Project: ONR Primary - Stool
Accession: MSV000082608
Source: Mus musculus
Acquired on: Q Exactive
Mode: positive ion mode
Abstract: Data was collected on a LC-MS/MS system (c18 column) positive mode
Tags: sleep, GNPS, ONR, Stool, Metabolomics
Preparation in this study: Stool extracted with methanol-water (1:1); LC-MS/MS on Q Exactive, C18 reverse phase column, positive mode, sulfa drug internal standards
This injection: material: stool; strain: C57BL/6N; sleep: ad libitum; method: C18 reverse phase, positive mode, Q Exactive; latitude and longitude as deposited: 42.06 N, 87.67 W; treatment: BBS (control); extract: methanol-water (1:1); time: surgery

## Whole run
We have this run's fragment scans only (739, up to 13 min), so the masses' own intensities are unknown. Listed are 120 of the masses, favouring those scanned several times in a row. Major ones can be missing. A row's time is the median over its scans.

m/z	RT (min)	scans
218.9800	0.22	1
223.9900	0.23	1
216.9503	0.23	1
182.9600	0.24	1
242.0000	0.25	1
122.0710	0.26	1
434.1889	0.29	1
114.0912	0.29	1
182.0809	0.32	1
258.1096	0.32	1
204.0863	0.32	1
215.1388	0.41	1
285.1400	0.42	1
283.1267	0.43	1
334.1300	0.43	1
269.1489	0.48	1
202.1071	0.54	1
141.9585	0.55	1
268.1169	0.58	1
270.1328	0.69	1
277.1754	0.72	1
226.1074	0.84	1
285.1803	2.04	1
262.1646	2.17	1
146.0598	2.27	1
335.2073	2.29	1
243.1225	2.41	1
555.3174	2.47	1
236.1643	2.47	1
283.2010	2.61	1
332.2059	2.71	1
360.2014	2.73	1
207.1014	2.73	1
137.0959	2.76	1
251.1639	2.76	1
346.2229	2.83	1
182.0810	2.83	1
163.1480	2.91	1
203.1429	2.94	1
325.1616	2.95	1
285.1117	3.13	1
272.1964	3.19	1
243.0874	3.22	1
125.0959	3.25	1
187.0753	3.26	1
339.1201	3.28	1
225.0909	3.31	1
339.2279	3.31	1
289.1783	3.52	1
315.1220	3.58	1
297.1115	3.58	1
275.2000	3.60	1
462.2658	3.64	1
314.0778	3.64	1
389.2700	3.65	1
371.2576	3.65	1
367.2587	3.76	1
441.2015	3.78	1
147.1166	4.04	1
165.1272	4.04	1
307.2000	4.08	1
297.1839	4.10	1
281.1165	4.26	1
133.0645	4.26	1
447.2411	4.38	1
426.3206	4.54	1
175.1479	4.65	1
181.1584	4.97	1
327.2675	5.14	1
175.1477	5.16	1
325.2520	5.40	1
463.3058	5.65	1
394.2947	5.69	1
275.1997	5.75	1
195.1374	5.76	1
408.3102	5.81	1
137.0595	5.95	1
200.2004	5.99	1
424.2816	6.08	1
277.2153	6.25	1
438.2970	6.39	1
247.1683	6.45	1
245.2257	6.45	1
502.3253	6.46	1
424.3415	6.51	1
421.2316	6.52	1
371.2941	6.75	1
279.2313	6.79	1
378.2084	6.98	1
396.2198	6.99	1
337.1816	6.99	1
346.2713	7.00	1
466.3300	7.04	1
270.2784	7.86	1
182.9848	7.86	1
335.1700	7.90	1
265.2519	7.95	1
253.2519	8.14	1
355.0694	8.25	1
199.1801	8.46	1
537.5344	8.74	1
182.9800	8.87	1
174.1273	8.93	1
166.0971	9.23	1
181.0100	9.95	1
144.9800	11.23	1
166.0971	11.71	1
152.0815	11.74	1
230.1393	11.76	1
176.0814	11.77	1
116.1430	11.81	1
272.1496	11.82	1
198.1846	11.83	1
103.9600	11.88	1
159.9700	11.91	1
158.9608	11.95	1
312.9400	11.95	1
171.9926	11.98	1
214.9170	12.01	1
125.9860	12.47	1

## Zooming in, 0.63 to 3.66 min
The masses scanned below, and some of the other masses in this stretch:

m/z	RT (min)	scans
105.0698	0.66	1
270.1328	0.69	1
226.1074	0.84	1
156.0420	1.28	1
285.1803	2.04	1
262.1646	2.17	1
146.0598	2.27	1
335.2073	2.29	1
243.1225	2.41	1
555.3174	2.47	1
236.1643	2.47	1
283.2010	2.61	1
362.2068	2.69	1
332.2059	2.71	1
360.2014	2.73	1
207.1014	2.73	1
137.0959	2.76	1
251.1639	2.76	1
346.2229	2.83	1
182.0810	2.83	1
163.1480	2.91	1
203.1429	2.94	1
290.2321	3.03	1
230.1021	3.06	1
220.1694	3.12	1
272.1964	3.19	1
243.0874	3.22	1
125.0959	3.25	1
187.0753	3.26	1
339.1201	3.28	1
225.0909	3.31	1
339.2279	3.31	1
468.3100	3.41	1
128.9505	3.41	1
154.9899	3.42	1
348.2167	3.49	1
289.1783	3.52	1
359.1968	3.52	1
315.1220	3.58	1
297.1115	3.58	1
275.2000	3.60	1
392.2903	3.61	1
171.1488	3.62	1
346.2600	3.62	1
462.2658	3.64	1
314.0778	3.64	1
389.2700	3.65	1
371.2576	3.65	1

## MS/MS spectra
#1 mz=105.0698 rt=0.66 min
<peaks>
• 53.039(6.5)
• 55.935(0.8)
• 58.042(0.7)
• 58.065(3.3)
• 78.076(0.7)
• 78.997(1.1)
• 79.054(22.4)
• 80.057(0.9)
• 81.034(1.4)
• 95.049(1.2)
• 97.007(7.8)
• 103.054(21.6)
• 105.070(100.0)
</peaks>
The ion is C8H9+.

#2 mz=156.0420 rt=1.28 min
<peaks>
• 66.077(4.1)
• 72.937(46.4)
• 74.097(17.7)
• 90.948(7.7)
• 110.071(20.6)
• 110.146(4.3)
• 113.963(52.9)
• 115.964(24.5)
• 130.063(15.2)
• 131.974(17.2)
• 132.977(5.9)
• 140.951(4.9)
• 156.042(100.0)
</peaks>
Unknown.

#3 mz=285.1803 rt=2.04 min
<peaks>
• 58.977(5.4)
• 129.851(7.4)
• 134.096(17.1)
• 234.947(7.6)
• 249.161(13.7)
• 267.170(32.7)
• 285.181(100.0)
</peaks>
Ion formula probably C14H25N2O4+. A better scan would help confirm this. (p = 0.69).
Ranked candidates for C14H24N2O4 [M+H]+:
OCCN(CCO)c1ccccc1N(CCO)CCO (0.19)
CC(C)(C)CCc1nc2n(c1CO)CC(O)C(O)C2O (0.04)
CC(C)(C)CCc1cn2c(n1)C(O)C(O)C(O)C2CO (0.03)
none of these (0.74)
Annotated peaks:
m/z 134.096 C9H12N+ (loss of C5H13NO4)
m/z 267.170 C14H23N2O3+ (loss of H2O)
m/z 285.181 C14H25N2O4+ (precursor)

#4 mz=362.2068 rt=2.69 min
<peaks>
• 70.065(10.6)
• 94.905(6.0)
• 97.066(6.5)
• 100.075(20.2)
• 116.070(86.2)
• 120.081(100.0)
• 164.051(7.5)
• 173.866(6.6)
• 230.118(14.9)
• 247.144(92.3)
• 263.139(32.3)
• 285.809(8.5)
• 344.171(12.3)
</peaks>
[M+H]+ of C19H27N3O4; a weak lead is Val-Phe-Pro, CC(C)C(N)C(=O)NC(Cc1ccccc1)C(=O)N1CCCC1C(=O)O or something close to it. (p = 0.52).
Annotated peaks:
m/z 70.065 C4H8N+
m/z 100.075 C5H10NO+
m/z 116.070 C5H10NO2+
m/z 120.081 C8H10N+
m/z 230.118 C14H16NO2+ (loss of C5H12N2O2)
m/z 247.144 C14H19N2O2+ (loss of C5H9NO2)
m/z 263.139 C14H19N2O3+ (loss of C5H9NO)

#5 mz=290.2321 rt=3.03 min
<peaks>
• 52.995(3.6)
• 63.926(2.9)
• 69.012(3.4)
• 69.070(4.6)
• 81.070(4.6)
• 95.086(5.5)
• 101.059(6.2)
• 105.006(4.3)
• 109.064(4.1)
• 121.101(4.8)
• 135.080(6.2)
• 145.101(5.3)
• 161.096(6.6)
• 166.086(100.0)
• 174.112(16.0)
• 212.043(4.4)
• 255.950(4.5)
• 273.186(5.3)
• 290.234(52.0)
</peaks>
By mass alone: 174.112 C8H16NO3+, 101.059 C5H9O2+.

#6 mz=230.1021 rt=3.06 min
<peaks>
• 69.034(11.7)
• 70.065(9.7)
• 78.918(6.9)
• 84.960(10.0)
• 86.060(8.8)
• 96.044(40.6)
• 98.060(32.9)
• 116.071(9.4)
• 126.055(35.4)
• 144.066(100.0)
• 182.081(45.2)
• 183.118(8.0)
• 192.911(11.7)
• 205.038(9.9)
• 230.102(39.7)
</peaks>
Ion formula probably C10H16NO5+. (p = 0.73).
Annotated peaks:
m/z 69.034 C4H5O+ (loss of C6H11NO4)
m/z 70.065 C4H8N+ (loss of C6H8O5)
m/z 86.060 C4H8NO+ (loss of C6H8O4)
m/z 96.044 C5H6NO+ (loss of C5H10O4)
m/z 98.060 C5H8NO+ (loss of C5H8O4)
m/z 116.071 C5H10NO2+ (loss of C5H6O3)
m/z 126.055 C6H8NO2+ (loss of C4H8O3)
m/z 144.066 C6H10NO3+ (loss of C4H6O2)
m/z 182.081 C9H12NO3+ (loss of CH4O2)
m/z 230.102 C10H16NO5+ (precursor)

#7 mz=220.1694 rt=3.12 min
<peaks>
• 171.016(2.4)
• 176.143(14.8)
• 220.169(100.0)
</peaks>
Ion C14H22NO+, likely [M+H]+ of C14H21NO; structure open. A better scan would help confirm this. (p = 0.79).
Ranked candidates for C14H21NO [M+H]+:
CC(=O)C1CC(C2(C)C=CC=CC2)CN1C (0.10)
C=C1CC2C(=O)CCC3(CC)CCCN1C23 (0.05)
none of these (0.85)
Annotated peaks:
m/z 176.143 C12H18N+ (loss of C2H4O)
m/z 220.169 C14H22NO+ (precursor)

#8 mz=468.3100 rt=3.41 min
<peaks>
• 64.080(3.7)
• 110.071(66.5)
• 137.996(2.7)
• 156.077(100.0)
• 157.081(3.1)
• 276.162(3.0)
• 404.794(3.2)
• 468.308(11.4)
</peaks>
By mass alone: 156.077 C6H10N3O2+, 110.071 C5H8N3+.

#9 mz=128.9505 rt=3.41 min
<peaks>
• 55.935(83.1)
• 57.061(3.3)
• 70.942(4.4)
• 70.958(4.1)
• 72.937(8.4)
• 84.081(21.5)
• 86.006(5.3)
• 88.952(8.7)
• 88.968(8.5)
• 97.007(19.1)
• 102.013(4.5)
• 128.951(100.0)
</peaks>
Reads as inorganic or metal-containing ion. (p = 0.80)

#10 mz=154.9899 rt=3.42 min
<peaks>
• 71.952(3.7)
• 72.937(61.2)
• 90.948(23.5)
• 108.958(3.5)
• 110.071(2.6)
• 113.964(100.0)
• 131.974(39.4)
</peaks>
Reads as inorganic or metal-containing ion. (p = 0.80)

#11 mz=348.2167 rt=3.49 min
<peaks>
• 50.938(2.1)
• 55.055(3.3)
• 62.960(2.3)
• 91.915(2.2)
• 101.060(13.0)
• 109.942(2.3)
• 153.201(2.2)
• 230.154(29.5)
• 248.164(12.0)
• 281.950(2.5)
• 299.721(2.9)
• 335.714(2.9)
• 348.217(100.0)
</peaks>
Ion formula probably C20H30NO4+. (p = 0.89).
Ranked candidates for C20H30NO4 [M]+:
O=C(O)CCCCCCCC=Cc1cccc[n+]1CCCCC(=O)O (in silico) (0.13)
O=C(O)CCCCCCCC=Cc1ccc[n+](CCCCC(=O)O)c1 (in silico) (0.04)
none of these (0.83)
Annotated peaks:
m/z 55.055 C4H7+
m/z 101.060 C5H9O2+
m/z 230.154 C15H20NO+ (loss of C5H10O3)
m/z 248.164 C15H22NO2+ (loss of C5H8O2)
m/z 348.217 C20H30NO4+ (precursor)

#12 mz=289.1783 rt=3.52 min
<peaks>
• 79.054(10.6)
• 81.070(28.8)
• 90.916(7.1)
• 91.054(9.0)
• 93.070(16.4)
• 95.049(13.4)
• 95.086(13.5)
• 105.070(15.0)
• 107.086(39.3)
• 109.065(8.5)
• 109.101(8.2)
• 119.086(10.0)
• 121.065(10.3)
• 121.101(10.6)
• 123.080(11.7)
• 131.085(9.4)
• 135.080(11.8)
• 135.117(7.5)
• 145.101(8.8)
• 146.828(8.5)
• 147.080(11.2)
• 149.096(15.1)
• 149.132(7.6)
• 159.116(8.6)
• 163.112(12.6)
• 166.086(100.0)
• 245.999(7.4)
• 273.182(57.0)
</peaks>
Ion formula probably C18H25O3+. (p = 0.53).
Annotated peaks:
m/z 79.054 C6H7+
m/z 81.070 C6H9+
m/z 91.054 C7H7+ (loss of C11H18O3)
m/z 93.070 C7H9+ (loss of C11H16O3)
m/z 95.049 C6H7O+ (loss of C12H18O2)
m/z 95.086 C7H11+ (loss of C11H14O3)
m/z 105.070 C8H9+ (loss of C10H16O3)
m/z 107.086 C8H11+ (loss of C10H14O3)
m/z 109.065 C7H9O+ (loss of C11H16O2)
m/z 109.101 C8H13+ (loss of C10H12O3)
m/z 119.086 C9H11+ (loss of C9H14O3)
m/z 121.065 C8H9O+ (loss of C10H16O2)
m/z 121.101 C9H13+ (loss of C9H12O3)
m/z 123.080 C8H11O+ (loss of C10H14O2)
m/z 131.085 C10H11+ (loss of C8H14O3)
m/z 135.080 C9H11O+ (loss of C9H14O2)
m/z 135.117 C10H15+ (loss of C8H10O3)
m/z 145.101 C11H13+ (loss of C7H12O3)
m/z 147.080 C10H11O+ (loss of C8H14O2)
m/z 149.096 C10H13O+ (loss of C8H12O2)
m/z 149.132 C11H17+ (loss of C7H8O3)
m/z 159.116 C12H15+ (loss of C6H10O3)
m/z 163.112 C11H15O+ (loss of C7H10O2)

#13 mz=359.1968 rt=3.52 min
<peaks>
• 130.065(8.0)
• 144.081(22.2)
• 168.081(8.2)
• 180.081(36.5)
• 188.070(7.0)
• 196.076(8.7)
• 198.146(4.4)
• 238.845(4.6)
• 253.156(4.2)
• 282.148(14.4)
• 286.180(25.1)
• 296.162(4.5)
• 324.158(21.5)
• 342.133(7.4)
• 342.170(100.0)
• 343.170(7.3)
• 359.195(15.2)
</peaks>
Ion C20H27N2O4+, likely [M+H]+ of C20H26N2O4; structure open. (p = 0.86).
Ranked candidates for C20H26N2O4 [M+H]+:
O=C(O)CCCCCCCC1NC(C(=O)O)Cc2c1[nH]c1ccccc21 (in silico) (0.17)
none of these (0.83)
Annotated peaks:
m/z 130.065 C9H8N+
m/z 144.081 C10H10N+
m/z 168.081 C12H10N+ (loss of C8H17NO4)
m/z 180.081 C13H10N+ (loss of C7H17NO4)
m/z 188.070 C11H10NO2+ (loss of C9H17NO2)
m/z 196.076 C13H10NO+ (loss of C7H17NO3)
m/z 282.148 C18H20NO2+ (loss of C2H7NO2)
m/z 286.180 C18H24NO2+ (loss of C2H3NO2)
m/z 324.158 C20H22NO3+ (loss of H2O + NH3)
m/z 342.170 C20H24NO4+ (loss of NH3)
m/z 359.195 C20H27N2O4+ (precursor)

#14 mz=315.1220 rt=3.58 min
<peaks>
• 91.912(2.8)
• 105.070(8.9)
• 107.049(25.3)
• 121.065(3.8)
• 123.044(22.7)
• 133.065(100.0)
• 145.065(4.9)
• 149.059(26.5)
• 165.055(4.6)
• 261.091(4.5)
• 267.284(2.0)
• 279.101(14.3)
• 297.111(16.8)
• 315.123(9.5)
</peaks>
Ion C18H19O5+, likely [M+H]+ of C18H18O5; structure open. (p = 0.99).
Ranked candidates for C18H18O5 [M+H]+:
5-Hydroxyenterolactone, O=C1OCC(Cc2cccc(O)c2)C1Cc1cc(O)cc(O)c1 (0.26)
4'-Hydroxyenterolactone, O=C1OCC(Cc2ccc(O)c(O)c2)C1Cc1cccc(O)c1 (0.10)
4-Hydroxyenterolactone, O=C1OCC(Cc2cccc(O)c2)C1Cc1ccc(O)c(O)c1 (0.08)
6'-Hydroxyenterolactone, O=C1OCC(Cc2cc(O)ccc2O)C1Cc1cccc(O)c1 (0.04)
6-Hydroxyenterolactone, O=C1OCC(Cc2cccc(O)c2)C1Cc1cc(O)ccc1O (0.04)
none of these (0.48)
Annotated peaks:
m/z 105.070 C8H9+
m/z 107.049 C7H7O+
m/z 123.044 C7H7O2+ (loss of C11H12O3)
m/z 133.065 C9H9O+ (loss of C9H10O4)
m/z 145.065 C10H9O+ (loss of C8H10O4)
m/z 149.059 C9H9O2+ (loss of C9H10O3)
m/z 165.055 C9H9O3+ (loss of C9H10O2)
m/z 261.091 C18H13O2+ (loss of 3 H2O)
m/z 279.101 C18H15O3+ (loss of 2 H2O)
m/z 315.123 C18H19O5+ (precursor)

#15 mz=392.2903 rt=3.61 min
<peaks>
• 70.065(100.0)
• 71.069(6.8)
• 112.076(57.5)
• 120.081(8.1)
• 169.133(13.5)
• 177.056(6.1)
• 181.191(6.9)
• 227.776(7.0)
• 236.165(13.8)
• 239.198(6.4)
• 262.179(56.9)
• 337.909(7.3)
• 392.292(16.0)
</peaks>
By mass alone: 120.081 C8H10N+, 112.076 C6H10NO+, 70.065 C4H8N+.

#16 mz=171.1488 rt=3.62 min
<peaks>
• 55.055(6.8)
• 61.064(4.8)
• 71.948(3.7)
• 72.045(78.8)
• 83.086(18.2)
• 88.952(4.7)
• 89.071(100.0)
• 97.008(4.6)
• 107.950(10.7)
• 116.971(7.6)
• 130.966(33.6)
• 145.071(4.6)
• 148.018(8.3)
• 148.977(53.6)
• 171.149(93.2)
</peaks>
[M+H]+ of C9H18N2O; best candidate, uncertain: 3-Cyclohexyl-1,1-dimethylurea, CN(C)C(=O)NC1CCCCC1. (p = 0.58).
Ranked candidates for C9H18N2O [M+H]+:
3-Cyclohexyl-1,1-dimethylurea, CN(C)C(=O)NC1CCCCC1 (0.58)
none of these (0.42)
Annotated peaks:
m/z 55.055 C4H7+ (loss of C5H12N2O)
m/z 61.064 C3H9O+ (loss of C6H10N2)
m/z 72.045 C3H6NO+ (loss of C6H13N)
m/z 83.086 C6H11+ (loss of C3H8N2O)
m/z 89.071 C3H9N2O+ (loss of C6H10)
m/z 171.149 C9H19N2O+ (precursor)

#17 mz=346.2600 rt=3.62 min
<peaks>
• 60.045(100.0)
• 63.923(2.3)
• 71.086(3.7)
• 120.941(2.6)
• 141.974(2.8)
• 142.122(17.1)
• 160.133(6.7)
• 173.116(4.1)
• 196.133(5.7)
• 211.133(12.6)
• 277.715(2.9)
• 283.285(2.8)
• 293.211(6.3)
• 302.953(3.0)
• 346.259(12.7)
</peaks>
By mass alone: 160.133 C8H18NO2+, 142.122 C8H16NO+, 60.045 C2H6NO+.

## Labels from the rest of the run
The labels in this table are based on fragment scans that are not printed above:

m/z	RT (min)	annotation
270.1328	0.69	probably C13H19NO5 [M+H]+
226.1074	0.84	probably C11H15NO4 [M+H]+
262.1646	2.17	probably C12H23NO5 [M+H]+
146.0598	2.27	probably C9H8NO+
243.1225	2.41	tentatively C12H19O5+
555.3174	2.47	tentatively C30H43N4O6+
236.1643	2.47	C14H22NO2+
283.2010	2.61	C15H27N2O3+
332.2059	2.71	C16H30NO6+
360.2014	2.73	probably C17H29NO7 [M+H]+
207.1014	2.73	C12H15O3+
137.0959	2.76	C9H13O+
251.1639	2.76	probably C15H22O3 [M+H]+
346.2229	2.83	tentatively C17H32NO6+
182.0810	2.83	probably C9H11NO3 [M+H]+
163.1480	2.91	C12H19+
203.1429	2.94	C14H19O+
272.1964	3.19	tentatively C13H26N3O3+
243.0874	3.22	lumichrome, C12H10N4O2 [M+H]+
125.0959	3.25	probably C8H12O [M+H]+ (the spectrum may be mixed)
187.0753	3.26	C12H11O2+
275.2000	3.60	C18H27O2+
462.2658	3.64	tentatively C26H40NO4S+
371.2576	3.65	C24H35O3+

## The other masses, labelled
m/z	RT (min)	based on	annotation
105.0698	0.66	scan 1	probably C8H9+
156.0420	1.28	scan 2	not assigned
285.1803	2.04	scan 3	tentatively C14H25N2O4+
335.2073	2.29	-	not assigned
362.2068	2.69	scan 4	tentatively Val-Phe-Pro or an isomer, C19H27N3O4 [M+H]+
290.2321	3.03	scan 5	not assigned
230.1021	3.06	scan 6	tentatively C10H16NO5+
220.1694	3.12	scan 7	probably C14H21NO [M+H]+
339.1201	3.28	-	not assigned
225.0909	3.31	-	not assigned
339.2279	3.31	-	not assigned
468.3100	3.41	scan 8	not assigned
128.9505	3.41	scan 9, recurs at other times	probably an inorganic or metal-containing ion (perhaps background, or a peak's tail)
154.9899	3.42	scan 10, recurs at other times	probably an inorganic or metal-containing ion (perhaps background, or a peak's tail)
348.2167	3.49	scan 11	tentatively C20H30NO4+
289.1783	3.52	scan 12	tentatively C18H25O3+
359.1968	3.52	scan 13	probably C20H26N2O4 [M+H]+
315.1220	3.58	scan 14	probably C18H18O5 [M+H]+
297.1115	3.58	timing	probably [M+H-H2O]+ of the molecule that gives 315.1220 (C18H18O5)
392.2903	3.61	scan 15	not assigned
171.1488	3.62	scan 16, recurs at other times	tentatively 3-Cyclohexyl-1,1-dimethylurea, C9H18N2O [M+H]+ (perhaps background, or a peak's tail)
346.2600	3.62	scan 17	not assigned
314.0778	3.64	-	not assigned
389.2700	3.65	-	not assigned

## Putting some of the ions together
- At 3.58 min, 2 masses probably come from one molecule, C18H18O5: 315.1220 [M+H]+ and 297.1115 [M+H-H2O]+.